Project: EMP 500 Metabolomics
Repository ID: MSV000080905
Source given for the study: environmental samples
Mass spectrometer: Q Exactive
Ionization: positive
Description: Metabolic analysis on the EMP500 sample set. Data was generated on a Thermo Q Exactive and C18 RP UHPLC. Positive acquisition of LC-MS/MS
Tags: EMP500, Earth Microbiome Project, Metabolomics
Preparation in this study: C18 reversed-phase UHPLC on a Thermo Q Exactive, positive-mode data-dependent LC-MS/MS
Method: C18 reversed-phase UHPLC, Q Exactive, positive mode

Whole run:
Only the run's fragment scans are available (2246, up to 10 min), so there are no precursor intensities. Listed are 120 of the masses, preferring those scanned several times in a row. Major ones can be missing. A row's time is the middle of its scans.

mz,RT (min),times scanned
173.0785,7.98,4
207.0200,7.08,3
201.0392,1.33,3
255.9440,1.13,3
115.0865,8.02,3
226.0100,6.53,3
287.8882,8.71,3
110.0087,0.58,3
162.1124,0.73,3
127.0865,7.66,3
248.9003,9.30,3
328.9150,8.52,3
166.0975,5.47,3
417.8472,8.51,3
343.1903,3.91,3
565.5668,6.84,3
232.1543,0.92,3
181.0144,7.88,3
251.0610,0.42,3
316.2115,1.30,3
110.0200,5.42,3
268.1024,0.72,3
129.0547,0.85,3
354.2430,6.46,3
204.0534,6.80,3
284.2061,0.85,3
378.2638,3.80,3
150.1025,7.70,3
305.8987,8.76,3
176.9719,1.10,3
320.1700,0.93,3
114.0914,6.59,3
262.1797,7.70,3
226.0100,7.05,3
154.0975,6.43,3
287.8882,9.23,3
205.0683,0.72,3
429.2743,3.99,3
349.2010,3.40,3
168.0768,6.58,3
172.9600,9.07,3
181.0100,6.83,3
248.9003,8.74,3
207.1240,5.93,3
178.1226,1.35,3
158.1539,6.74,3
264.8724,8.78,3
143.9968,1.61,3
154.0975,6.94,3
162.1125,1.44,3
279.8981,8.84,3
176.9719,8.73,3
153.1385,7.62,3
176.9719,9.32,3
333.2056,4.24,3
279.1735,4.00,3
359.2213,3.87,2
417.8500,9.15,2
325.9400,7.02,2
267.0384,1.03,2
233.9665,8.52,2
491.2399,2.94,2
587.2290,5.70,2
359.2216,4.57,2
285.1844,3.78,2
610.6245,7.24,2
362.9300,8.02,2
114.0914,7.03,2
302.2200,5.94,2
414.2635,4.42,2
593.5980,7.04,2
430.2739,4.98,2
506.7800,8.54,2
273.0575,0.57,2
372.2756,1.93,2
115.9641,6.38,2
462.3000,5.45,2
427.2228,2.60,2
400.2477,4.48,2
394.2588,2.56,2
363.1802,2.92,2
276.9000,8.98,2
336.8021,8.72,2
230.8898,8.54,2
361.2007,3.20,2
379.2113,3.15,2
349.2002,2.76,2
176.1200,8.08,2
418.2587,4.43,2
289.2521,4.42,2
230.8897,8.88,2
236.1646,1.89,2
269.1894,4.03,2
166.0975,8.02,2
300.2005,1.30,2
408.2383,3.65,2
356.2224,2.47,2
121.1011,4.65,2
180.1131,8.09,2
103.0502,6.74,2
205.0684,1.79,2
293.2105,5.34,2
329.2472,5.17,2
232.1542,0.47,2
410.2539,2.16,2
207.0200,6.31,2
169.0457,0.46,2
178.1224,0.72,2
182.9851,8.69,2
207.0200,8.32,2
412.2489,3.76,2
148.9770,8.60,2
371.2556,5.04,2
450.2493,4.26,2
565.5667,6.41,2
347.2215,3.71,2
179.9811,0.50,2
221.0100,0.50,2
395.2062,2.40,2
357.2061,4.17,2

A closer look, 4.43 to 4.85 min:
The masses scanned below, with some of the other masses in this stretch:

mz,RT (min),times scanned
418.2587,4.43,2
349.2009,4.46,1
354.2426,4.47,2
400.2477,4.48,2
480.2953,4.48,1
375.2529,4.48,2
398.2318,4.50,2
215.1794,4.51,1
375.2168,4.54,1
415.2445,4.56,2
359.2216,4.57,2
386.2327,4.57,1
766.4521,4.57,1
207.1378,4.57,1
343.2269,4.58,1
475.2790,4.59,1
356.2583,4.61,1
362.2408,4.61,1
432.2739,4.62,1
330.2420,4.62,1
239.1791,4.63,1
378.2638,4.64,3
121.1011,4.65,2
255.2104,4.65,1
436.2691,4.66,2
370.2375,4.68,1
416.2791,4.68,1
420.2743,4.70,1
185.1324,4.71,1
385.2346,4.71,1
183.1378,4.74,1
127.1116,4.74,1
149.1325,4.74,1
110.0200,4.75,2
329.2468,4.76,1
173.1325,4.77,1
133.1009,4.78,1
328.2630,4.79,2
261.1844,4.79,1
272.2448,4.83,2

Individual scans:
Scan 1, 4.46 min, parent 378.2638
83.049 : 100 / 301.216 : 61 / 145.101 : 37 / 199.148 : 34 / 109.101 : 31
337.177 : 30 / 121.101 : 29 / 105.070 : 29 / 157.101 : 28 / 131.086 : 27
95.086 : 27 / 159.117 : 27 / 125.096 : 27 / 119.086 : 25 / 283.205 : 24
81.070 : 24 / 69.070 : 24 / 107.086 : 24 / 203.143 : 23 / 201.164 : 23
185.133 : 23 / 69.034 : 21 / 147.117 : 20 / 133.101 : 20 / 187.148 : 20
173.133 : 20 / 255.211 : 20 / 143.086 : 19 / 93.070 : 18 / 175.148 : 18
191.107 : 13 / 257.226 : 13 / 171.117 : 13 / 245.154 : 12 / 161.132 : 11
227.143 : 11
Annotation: Ion C22H36NO4+, likely [M+NH4]+ of C22H32O4; structure open. Confidence 0.99.
Annotated peaks: m/z 301.216 C20H29O2+; m/z 283.205 C20H27O+; m/z 257.226 C19H29+; m/z 255.211 C19H27+; m/z 245.154 C16H21O2+; m/z 203.143 C14H19O+; m/z 201.164 C15H21+; m/z 199.148 C15H19+; m/z 191.107 C12H15O2+; m/z 187.148 C14H19+; m/z 185.133 C14H17+; m/z 175.148 C13H19+; m/z 173.133 C13H17+; m/z 171.117 C13H15+; m/z 161.132 C12H17+; m/z 159.117 C12H15+; m/z 157.101 C12H13+; m/z 147.117 C11H15+; m/z 143.086 C11H11+; m/z 133.101 C10H13+; m/z 125.096 C8H13O+; m/z 121.101 C9H13+; m/z 119.086 C9H11+; m/z 109.101 C8H13+; m/z 107.086 C8H11+; m/z 105.070 C8H9+; m/z 95.086 C7H11+; m/z 93.070 C7H9+; m/z 83.049 C5H7O+; m/z 81.070 C6H9+; m/z 69.070 C5H9+; m/z 69.034 C4H5O+

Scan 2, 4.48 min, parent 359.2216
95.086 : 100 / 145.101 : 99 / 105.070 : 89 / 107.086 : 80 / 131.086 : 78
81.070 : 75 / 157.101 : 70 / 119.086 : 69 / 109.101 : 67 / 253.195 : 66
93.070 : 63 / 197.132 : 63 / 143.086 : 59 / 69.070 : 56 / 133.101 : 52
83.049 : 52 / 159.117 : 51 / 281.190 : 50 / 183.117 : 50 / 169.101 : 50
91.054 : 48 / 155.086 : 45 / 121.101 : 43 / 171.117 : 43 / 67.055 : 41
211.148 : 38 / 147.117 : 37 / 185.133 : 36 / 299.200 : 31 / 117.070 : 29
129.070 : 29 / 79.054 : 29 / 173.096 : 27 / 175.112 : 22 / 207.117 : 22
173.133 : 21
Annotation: Composition C22H31O4+; not identified further. Confidence 1.00.
Annotated peaks: m/z 299.200 C20H27O2+; m/z 281.190 C20H25O+; m/z 253.195 C19H25+; m/z 211.148 C16H19+; m/z 197.132 C15H17+; m/z 185.133 C14H17+; m/z 183.117 C14H15+; m/z 175.112 C12H15O+; m/z 173.133 C13H17+; m/z 173.096 C12H13O+; m/z 171.117 C13H15+; m/z 169.101 C13H13+; m/z 159.117 C12H15+; m/z 157.101 C12H13+; m/z 155.086 C12H11+; m/z 147.117 C11H15+; m/z 143.086 C11H11+; m/z 133.101 C10H13+; m/z 129.070 C10H9+; m/z 121.101 C9H13+; m/z 119.086 C9H11+; m/z 117.070 C9H9+; m/z 109.101 C8H13+; m/z 107.086 C8H11+; m/z 105.070 C8H9+; m/z 95.086 C7H11+; m/z 93.070 C7H9+; m/z 91.054 C7H7+; m/z 83.049 C5H7O+; m/z 81.070 C6H9+; m/z 79.054 C6H7+; m/z 69.070 C5H9+; m/z 67.055 C5H7+

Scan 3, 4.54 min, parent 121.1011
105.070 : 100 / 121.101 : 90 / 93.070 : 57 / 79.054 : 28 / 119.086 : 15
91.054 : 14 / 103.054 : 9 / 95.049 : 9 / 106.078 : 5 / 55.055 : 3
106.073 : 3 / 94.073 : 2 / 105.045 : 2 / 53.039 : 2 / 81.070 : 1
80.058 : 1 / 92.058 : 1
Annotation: Composition C9H13+; not identified further. Confidence 1.00. Class: Benzene and substituted derivatives.
Annotated peaks: m/z 121.101 precursor; m/z 105.070 C8H9+; m/z 93.070 C7H9+; m/z 91.054 C7H7+; m/z 79.054 C6H7+

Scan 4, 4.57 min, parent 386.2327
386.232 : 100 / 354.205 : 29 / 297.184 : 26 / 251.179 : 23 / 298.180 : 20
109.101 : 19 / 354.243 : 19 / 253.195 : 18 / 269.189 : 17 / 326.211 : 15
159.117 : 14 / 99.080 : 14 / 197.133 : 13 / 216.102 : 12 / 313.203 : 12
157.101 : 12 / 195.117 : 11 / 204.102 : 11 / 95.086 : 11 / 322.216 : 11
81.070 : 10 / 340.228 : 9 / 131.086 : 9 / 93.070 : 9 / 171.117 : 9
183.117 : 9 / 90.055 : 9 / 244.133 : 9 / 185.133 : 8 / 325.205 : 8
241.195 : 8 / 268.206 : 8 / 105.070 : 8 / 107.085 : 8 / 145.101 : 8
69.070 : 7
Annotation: Precursor ion composition C23H32NO4+; no structure assigned.
Annotated peaks: m/z 386.232 precursor; m/z 354.205 C22H28NO3+; m/z 340.228 C22H30NO2+; m/z 326.211 C21H28NO2+; m/z 325.205 C21H27NO2+•; m/z 322.216 C22H28NO+; m/z 313.203 C20H27NO2+•; m/z 298.180 C19H24NO2+; m/z 297.184 C20H25O2+; m/z 269.189 C19H25O+; m/z 268.206 C19H26N+; m/z 253.195 C19H25+; m/z 251.179 C19H23+; m/z 244.133 C15H18NO2+; m/z 241.195 C18H25+; m/z 216.102 C13H14NO2+; m/z 204.102 C12H14NO2+; m/z 197.133 C15H17+; m/z 195.117 C15H15+; m/z 185.133 C14H17+; m/z 183.117 C14H15+; m/z 171.117 C13H15+; m/z 159.117 C12H15+; m/z 157.101 C12H13+; m/z 109.101 C8H13+; m/z 107.085 C8H11+; m/z 105.070 C8H9+; m/z 99.080 C6H11O+; m/z 95.086 C7H11+; m/z 93.070 C7H9+; m/z 90.055 C3H8NO2+; m/z 81.070 C6H9+; m/z 69.070 C5H9+

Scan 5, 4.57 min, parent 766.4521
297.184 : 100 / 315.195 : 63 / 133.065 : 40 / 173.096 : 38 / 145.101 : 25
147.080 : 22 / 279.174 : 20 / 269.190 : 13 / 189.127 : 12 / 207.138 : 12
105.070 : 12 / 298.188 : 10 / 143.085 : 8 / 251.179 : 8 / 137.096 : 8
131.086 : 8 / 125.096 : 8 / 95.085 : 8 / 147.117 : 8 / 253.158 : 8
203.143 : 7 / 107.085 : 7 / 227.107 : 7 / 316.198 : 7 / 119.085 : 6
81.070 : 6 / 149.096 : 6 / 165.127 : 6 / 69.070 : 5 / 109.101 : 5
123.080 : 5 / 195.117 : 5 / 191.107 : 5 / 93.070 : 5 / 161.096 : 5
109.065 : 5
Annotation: Ion C44H64NO10+, likely [2M+NH4]+ of C22H30O5; structure open. Another ion of the same compound would help confirm this. Confidence 0.88.
Annotated peaks: m/z 315.195 C20H27O3+; m/z 297.184 C20H25O2+; m/z 279.174 C20H23O+; m/z 269.190 C19H25O+; m/z 253.158 C18H21O+; m/z 251.179 C19H23+; m/z 227.107 C15H15O2+; m/z 207.138 C13H19O2+; m/z 203.143 C14H19O+; m/z 195.117 C15H15+; m/z 191.107 C12H15O2+; m/z 189.127 C13H17O+; m/z 173.096 C12H13O+; m/z 165.127 C11H17O+; m/z 161.096 C11H13O+; m/z 149.096 C10H13O+; m/z 147.117 C11H15+; m/z 147.080 C10H11O+; m/z 143.085 C11H11+; m/z 137.096 C9H13O+; m/z 133.065 C9H9O+; m/z 125.096 C8H13O+; m/z 123.080 C8H11O+; m/z 119.085 C9H11+; m/z 109.101 C8H13+; m/z 109.065 C7H9O+; m/z 107.085 C8H11+; m/z 105.070 C8H9+; m/z 95.085 C7H11+; m/z 93.070 C7H9+; m/z 81.070 C6H9+; m/z 69.070 C5H9+

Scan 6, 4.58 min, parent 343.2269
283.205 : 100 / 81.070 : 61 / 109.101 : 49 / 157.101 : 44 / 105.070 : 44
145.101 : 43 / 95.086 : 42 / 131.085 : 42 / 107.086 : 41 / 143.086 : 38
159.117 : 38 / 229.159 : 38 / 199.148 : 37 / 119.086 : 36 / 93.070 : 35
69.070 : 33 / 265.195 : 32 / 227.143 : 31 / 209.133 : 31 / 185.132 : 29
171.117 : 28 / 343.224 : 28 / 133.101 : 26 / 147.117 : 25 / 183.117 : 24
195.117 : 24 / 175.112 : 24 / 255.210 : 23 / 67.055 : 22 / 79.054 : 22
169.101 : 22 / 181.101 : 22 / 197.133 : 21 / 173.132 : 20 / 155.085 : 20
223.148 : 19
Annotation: Composition C22H31O3+; not identified further. Confidence 1.00.
Annotated peaks: m/z 343.224 precursor; m/z 283.205 C20H27O+; m/z 265.195 C20H25+; m/z 255.210 C19H27+; m/z 229.159 C16H21O+; m/z 227.143 C16H19O+; m/z 223.148 C17H19+; m/z 209.133 C16H17+; m/z 199.148 C15H19+; m/z 197.133 C15H17+; m/z 195.117 C15H15+; m/z 185.132 C14H17+; m/z 183.117 C14H15+; m/z 181.101 C14H13+; m/z 175.112 C12H15O+; m/z 173.132 C13H17+; m/z 171.117 C13H15+; m/z 169.101 C13H13+; m/z 159.117 C12H15+; m/z 157.101 C12H13+; m/z 155.085 C12H11+; m/z 147.117 C11H15+; m/z 143.086 C11H11+; m/z 133.101 C10H13+; m/z 119.086 C9H11+; m/z 109.101 C8H13+; m/z 107.086 C8H11+; m/z 105.070 C8H9+; m/z 95.086 C7H11+; m/z 93.070 C7H9+; m/z 81.070 C6H9+; m/z 79.054 C6H7+; m/z 69.070 C5H9+; m/z 67.055 C5H7+

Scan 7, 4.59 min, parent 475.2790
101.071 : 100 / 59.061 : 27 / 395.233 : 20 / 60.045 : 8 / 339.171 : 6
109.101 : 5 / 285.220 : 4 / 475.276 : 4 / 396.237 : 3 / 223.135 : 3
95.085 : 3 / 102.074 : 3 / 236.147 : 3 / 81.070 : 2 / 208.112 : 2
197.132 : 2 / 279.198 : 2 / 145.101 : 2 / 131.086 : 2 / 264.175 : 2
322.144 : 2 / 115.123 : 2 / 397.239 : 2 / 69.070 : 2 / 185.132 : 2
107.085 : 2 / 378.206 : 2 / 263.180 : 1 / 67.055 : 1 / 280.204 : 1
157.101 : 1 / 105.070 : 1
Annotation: Small ions: 109.101 C8H13+, 101.071 C4H9N2O+, 60.045 C2H6NO+, 59.061 C2H7N2+. No formula scored well. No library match.

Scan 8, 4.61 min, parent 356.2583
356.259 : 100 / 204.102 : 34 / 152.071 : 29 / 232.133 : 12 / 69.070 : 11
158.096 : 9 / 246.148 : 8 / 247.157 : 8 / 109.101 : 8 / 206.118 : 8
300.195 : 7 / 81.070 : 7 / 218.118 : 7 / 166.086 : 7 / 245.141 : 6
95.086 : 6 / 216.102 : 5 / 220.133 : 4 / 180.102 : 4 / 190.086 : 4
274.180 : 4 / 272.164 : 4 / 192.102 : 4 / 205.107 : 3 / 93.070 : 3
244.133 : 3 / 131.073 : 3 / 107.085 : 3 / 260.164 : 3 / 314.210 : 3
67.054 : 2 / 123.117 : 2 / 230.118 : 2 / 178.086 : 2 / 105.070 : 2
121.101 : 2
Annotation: Tentative formulas, best first: C23H34NO2+ 0.88. Under C23H34NO2+: peaks explained: 314.210 C20H28NO2+, 300.195 C19H26NO2+, 274.180 C17H24NO2+, 272.164 C17H22NO2+, 260.164 C16H22NO2+, 246.148 C15H20NO2+, 244.133 C15H18NO2+, 232.133 C14H18NO2+, 230.118 C14H16NO2+, 220.133 C13H18NO2+, 218.118 C13H16NO2+, 216.102 C13H14NO2+, 206.118 C12H16NO2+, 204.102 C12H14NO2+, 192.102 C11H14NO2+, 190.086 C11H12NO2+, 180.102 C10H14NO2+, 178.086 C10H12NO2+, 166.086 C9H12NO2+, 158.096 C11H12N+, 152.071 C8H10NO2+, 123.117 C9H15+, 121.101 C9H13+, 109.101 C8H13+, 107.085 C8H11+, 105.070 C8H9+, 95.086 C7H11+, 93.070 C7H9+, 81.070 C6H9+, 69.070 C5H9+, 67.054 C5H7+. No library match.

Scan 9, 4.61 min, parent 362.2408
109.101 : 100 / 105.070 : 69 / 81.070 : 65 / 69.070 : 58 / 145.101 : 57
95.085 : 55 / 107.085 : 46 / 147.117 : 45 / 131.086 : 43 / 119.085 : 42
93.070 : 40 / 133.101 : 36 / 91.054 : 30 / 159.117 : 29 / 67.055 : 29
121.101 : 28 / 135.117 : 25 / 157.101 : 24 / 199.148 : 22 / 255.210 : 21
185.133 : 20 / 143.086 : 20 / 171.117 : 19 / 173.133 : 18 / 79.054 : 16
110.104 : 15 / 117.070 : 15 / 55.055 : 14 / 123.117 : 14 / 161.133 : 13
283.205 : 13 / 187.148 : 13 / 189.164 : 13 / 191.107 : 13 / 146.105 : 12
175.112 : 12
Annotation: Small ions: 161.133 C12H17+, 159.117 C12H15+, 157.101 C12H13+, 147.117 C11H15+, 143.086 C11H11+, 135.117 C10H15+, 133.101 C10H13+, 123.117 C9H15+, 121.101 C9H13+, 119.085 C9H11+, 117.070 C9H9+, 109.101 C8H13+, 107.085 C8H11+, 105.070 C8H9+, 95.085 C7H11+, 93.070 C7H9+, 91.054 C7H7+, 81.070 C6H9+, 79.054 C6H7+, 69.070 C5H9+, 67.055 C5H7+, 55.055 C4H7+. No formula scored well. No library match.

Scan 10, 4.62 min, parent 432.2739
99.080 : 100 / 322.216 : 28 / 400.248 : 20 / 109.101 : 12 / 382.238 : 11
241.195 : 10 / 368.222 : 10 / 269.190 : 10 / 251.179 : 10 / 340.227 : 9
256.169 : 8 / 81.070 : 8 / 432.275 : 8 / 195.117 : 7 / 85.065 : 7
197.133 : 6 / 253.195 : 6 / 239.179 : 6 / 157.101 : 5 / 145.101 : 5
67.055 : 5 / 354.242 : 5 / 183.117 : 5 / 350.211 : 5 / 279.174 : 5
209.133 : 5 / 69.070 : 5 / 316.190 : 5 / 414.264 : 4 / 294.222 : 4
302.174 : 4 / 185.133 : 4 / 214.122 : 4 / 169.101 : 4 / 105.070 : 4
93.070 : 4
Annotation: Composition C25H38NO5+; not identified further. Confidence 0.98.
Annotated peaks: m/z 432.275 precursor; m/z 414.264 C25H36NO4+; m/z 400.248 C24H34NO4+; m/z 382.238 C24H32NO3+; m/z 368.222 C23H30NO3+; m/z 354.242 C23H32NO2+; m/z 350.211 C23H28NO2+; m/z 340.227 C22H30NO2+; m/z 322.216 C22H28NO+; m/z 316.190 C19H26NO3+; m/z 302.174 C18H24NO3+; m/z 294.222 C21H28N+; m/z 269.190 C19H25O+; m/z 256.169 C17H22NO+; m/z 253.195 C19H25+; m/z 251.179 C19H23+; m/z 241.195 C18H25+; m/z 239.179 C18H23+; m/z 214.122 C14H16NO+; m/z 209.133 C16H17+; m/z 197.133 C15H17+; m/z 195.117 C15H15+; m/z 185.133 C14H17+; m/z 183.117 C14H15+; m/z 169.101 C13H13+; m/z 157.101 C12H13+; m/z 109.101 C8H13+; m/z 105.070 C8H9+; m/z 99.080 C6H11O+; m/z 93.070 C7H9+; m/z 85.065 C5H9O+; m/z 81.070 C6H9+; m/z 69.070 C5H9+; m/z 67.055 C5H7+

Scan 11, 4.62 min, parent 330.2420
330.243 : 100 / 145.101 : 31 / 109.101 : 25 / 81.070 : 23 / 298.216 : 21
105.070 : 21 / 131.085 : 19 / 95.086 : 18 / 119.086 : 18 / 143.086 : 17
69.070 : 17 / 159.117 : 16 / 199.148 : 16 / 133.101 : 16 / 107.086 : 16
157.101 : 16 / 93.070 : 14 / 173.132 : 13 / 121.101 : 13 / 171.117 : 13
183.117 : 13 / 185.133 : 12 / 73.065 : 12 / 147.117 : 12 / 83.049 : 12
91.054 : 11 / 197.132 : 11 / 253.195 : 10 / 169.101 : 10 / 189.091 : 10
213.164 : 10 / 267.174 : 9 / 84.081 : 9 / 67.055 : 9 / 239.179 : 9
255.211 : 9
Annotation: Composition C21H32NO2+; not identified further. Confidence 0.96.
Annotated peaks: m/z 330.243 precursor; m/z 298.216 C20H28NO+; m/z 267.174 C19H23O+; m/z 255.211 C19H27+; m/z 253.195 C19H25+; m/z 239.179 C18H23+; m/z 213.164 C16H21+; m/z 199.148 C15H19+; m/z 197.132 C15H17+; m/z 189.091 C12H13O2+; m/z 185.133 C14H17+; m/z 183.117 C14H15+; m/z 173.132 C13H17+; m/z 171.117 C13H15+; m/z 169.101 C13H13+; m/z 159.117 C12H15+; m/z 157.101 C12H13+; m/z 147.117 C11H15+; m/z 143.086 C11H11+; m/z 133.101 C10H13+; m/z 121.101 C9H13+; m/z 119.086 C9H11+; m/z 109.101 C8H13+; m/z 107.086 C8H11+; m/z 105.070 C8H9+; m/z 95.086 C7H11+; m/z 93.070 C7H9+; m/z 91.054 C7H7+; m/z 84.081 C5H10N+; m/z 83.049 C5H7O+; m/z 81.070 C6H9+; m/z 73.065 C4H9O+; m/z 69.070 C5H9+; m/z 67.055 C5H7+

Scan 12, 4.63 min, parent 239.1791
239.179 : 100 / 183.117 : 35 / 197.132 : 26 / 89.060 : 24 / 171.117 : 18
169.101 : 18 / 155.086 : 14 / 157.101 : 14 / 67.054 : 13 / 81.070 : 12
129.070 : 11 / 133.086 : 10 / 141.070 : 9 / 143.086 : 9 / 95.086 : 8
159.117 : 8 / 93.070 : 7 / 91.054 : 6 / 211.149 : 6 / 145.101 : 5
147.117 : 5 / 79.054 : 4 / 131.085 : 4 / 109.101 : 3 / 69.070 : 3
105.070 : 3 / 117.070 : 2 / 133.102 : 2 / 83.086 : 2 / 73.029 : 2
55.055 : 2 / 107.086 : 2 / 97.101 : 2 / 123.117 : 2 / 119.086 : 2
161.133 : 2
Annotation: Composition C18H23+; not identified further. Confidence 1.00.
Annotated peaks: m/z 239.179 precursor; m/z 211.149 C16H19+; m/z 197.132 C15H17+; m/z 183.117 C14H15+; m/z 171.117 C13H15+; m/z 169.101 C13H13+; m/z 161.133 C12H17+; m/z 159.117 C12H15+; m/z 157.101 C12H13+; m/z 155.086 C12H11+; m/z 147.117 C11H15+; m/z 143.086 C11H11+; m/z 141.070 C11H9+; m/z 133.102 C10H13+; m/z 129.070 C10H9+; m/z 123.117 C9H15+; m/z 119.086 C9H11+; m/z 117.070 C9H9+; m/z 109.101 C8H13+; m/z 107.086 C8H11+; m/z 105.070 C8H9+; m/z 97.101 C7H13+; m/z 95.086 C7H11+; m/z 93.070 C7H9+; m/z 91.054 C7H7+; m/z 83.086 C6H11+; m/z 81.070 C6H9+; m/z 79.054 C6H7+; m/z 69.070 C5H9+; m/z 67.054 C5H7+; m/z 55.055 C4H7+

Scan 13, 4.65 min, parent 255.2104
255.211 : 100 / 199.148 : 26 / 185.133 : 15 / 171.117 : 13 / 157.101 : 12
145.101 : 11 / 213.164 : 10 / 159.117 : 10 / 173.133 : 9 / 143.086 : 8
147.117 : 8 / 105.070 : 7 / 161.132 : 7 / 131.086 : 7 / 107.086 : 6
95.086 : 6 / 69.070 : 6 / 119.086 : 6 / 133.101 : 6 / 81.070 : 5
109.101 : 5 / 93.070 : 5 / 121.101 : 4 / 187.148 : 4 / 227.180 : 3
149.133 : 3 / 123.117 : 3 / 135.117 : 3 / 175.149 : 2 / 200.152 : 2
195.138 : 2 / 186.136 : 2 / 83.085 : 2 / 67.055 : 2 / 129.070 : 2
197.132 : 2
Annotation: Composition C19H27+; not identified further. Confidence 0.99.
Annotated peaks: m/z 255.211 precursor; m/z 227.180 C17H23+; m/z 213.164 C16H21+; m/z 199.148 C15H19+; m/z 197.132 C15H17+; m/z 187.148 C14H19+; m/z 185.133 C14H17+; m/z 175.149 C13H19+; m/z 173.133 C13H17+; m/z 171.117 C13H15+; m/z 161.132 C12H17+; m/z 159.117 C12H15+; m/z 157.101 C12H13+; m/z 149.133 C11H17+; m/z 147.117 C11H15+; m/z 143.086 C11H11+; m/z 135.117 C10H15+; m/z 133.101 C10H13+; m/z 129.070 C10H9+; m/z 123.117 C9H15+; m/z 121.101 C9H13+; m/z 119.086 C9H11+; m/z 109.101 C8H13+; m/z 107.086 C8H11+; m/z 105.070 C8H9+; m/z 95.086 C7H11+; m/z 93.070 C7H9+; m/z 83.085 C6H11+; m/z 81.070 C6H9+; m/z 69.070 C5H9+; m/z 67.055 C5H7+

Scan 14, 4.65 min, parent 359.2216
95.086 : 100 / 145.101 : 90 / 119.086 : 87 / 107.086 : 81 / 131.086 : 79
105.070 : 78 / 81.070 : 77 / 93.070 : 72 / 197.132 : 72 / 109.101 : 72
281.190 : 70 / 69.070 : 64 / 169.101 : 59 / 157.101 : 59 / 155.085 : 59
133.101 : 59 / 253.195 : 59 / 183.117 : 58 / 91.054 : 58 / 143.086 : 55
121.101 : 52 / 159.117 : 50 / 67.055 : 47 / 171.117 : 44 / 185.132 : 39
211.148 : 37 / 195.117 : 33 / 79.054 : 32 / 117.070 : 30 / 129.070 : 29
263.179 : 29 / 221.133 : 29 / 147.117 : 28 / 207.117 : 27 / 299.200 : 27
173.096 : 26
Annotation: Composition C22H31O4+; not identified further. Confidence 1.00.
Annotated peaks: m/z 299.200 C20H27O2+; m/z 281.190 C20H25O+; m/z 263.179 C20H23+; m/z 253.195 C19H25+; m/z 211.148 C16H19+; m/z 197.132 C15H17+; m/z 195.117 C15H15+; m/z 185.132 C14H17+; m/z 183.117 C14H15+; m/z 173.096 C12H13O+; m/z 171.117 C13H15+; m/z 169.101 C13H13+; m/z 159.117 C12H15+; m/z 157.101 C12H13+; m/z 155.085 C12H11+; m/z 147.117 C11H15+; m/z 143.086 C11H11+; m/z 133.101 C10H13+; m/z 129.070 C10H9+; m/z 121.101 C9H13+; m/z 119.086 C9H11+; m/z 117.070 C9H9+; m/z 109.101 C8H13+; m/z 107.086 C8H11+; m/z 105.070 C8H9+; m/z 95.086 C7H11+; m/z 93.070 C7H9+; m/z 91.054 C7H7+; m/z 81.070 C6H9+; m/z 79.054 C6H7+; m/z 69.070 C5H9+; m/z 67.055 C5H7+

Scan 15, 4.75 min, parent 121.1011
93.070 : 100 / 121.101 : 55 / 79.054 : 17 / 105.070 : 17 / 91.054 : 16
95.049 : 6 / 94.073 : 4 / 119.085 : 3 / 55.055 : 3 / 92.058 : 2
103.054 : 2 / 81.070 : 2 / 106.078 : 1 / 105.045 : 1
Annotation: Composition C9H13+; not identified further. Confidence 1.00.
Annotated peaks: m/z 121.101 precursor; m/z 105.070 C8H9+; m/z 93.070 C7H9+; m/z 91.054 C7H7+; m/z 79.054 C6H7+

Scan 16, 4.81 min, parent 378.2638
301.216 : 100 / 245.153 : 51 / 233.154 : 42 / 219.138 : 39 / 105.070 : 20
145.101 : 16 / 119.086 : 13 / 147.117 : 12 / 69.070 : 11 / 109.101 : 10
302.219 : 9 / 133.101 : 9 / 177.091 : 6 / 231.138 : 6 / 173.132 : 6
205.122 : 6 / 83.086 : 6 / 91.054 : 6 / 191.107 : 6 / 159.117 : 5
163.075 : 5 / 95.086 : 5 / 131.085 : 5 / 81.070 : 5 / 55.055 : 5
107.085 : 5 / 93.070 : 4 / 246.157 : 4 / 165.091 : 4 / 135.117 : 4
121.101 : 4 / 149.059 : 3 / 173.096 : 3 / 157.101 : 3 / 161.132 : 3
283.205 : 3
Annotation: Ion C22H36NO4+, likely [M+NH4]+ of C22H32O4; structure open. Confidence 0.98.
Annotated peaks: m/z 301.216 C20H29O2+; m/z 245.153 C16H21O2+; m/z 233.154 C15H21O2+; m/z 231.138 C15H19O2+; m/z 219.138 C14H19O2+; m/z 205.122 C13H17O2+; m/z 191.107 C12H15O2+; m/z 177.091 C11H13O2+; m/z 173.132 C13H17+; m/z 163.075 C10H11O2+; m/z 159.117 C12H15+; m/z 147.117 C11H15+; m/z 133.101 C10H13+; m/z 119.086 C9H11+; m/z 109.101 C8H13+; m/z 107.085 C8H11+; m/z 105.070 C8H9+; m/z 95.086 C7H11+; m/z 93.070 C7H9+; m/z 91.054 C7H7+; m/z 83.086 C6H11+; m/z 81.070 C6H9+; m/z 69.070 C5H9+; m/z 55.055 C4H7+

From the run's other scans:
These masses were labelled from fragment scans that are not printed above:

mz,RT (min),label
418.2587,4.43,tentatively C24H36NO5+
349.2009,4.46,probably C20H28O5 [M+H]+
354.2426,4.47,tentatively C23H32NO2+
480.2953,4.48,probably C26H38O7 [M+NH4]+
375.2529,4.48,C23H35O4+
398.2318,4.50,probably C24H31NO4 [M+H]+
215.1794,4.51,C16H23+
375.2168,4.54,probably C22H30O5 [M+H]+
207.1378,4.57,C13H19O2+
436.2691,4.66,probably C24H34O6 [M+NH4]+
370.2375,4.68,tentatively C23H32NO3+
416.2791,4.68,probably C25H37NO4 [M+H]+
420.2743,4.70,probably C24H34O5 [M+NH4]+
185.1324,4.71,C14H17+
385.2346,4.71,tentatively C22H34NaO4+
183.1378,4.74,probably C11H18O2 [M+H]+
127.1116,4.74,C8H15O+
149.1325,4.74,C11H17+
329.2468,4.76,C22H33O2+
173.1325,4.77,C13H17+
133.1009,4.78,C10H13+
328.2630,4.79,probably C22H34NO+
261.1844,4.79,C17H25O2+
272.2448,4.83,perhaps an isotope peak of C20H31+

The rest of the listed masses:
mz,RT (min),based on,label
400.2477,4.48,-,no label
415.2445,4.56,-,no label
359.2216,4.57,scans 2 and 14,C22H31O4+
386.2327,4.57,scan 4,C23H32NO4+
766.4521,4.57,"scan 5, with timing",probably [2M+NH4]+ of the molecule that gives 375.2168 (C22H30O5)
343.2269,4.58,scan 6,C22H31O3+
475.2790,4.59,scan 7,no label
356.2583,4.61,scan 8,no label
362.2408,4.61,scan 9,no label
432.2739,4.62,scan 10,C25H38NO5+
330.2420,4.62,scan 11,C21H32NO2+
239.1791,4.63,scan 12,C18H23+
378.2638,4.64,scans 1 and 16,probably C22H32O4 [M+NH4]+
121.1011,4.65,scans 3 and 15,C9H13+
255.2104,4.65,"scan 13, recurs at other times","C19H27+ (perhaps background, or a peak's tail)"
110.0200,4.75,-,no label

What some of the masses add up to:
- At 4.54 min, 2 masses probably come from one molecule, C22H30O5: 375.2168 [M+H]+ and 766.4521 [2M+NH4]+.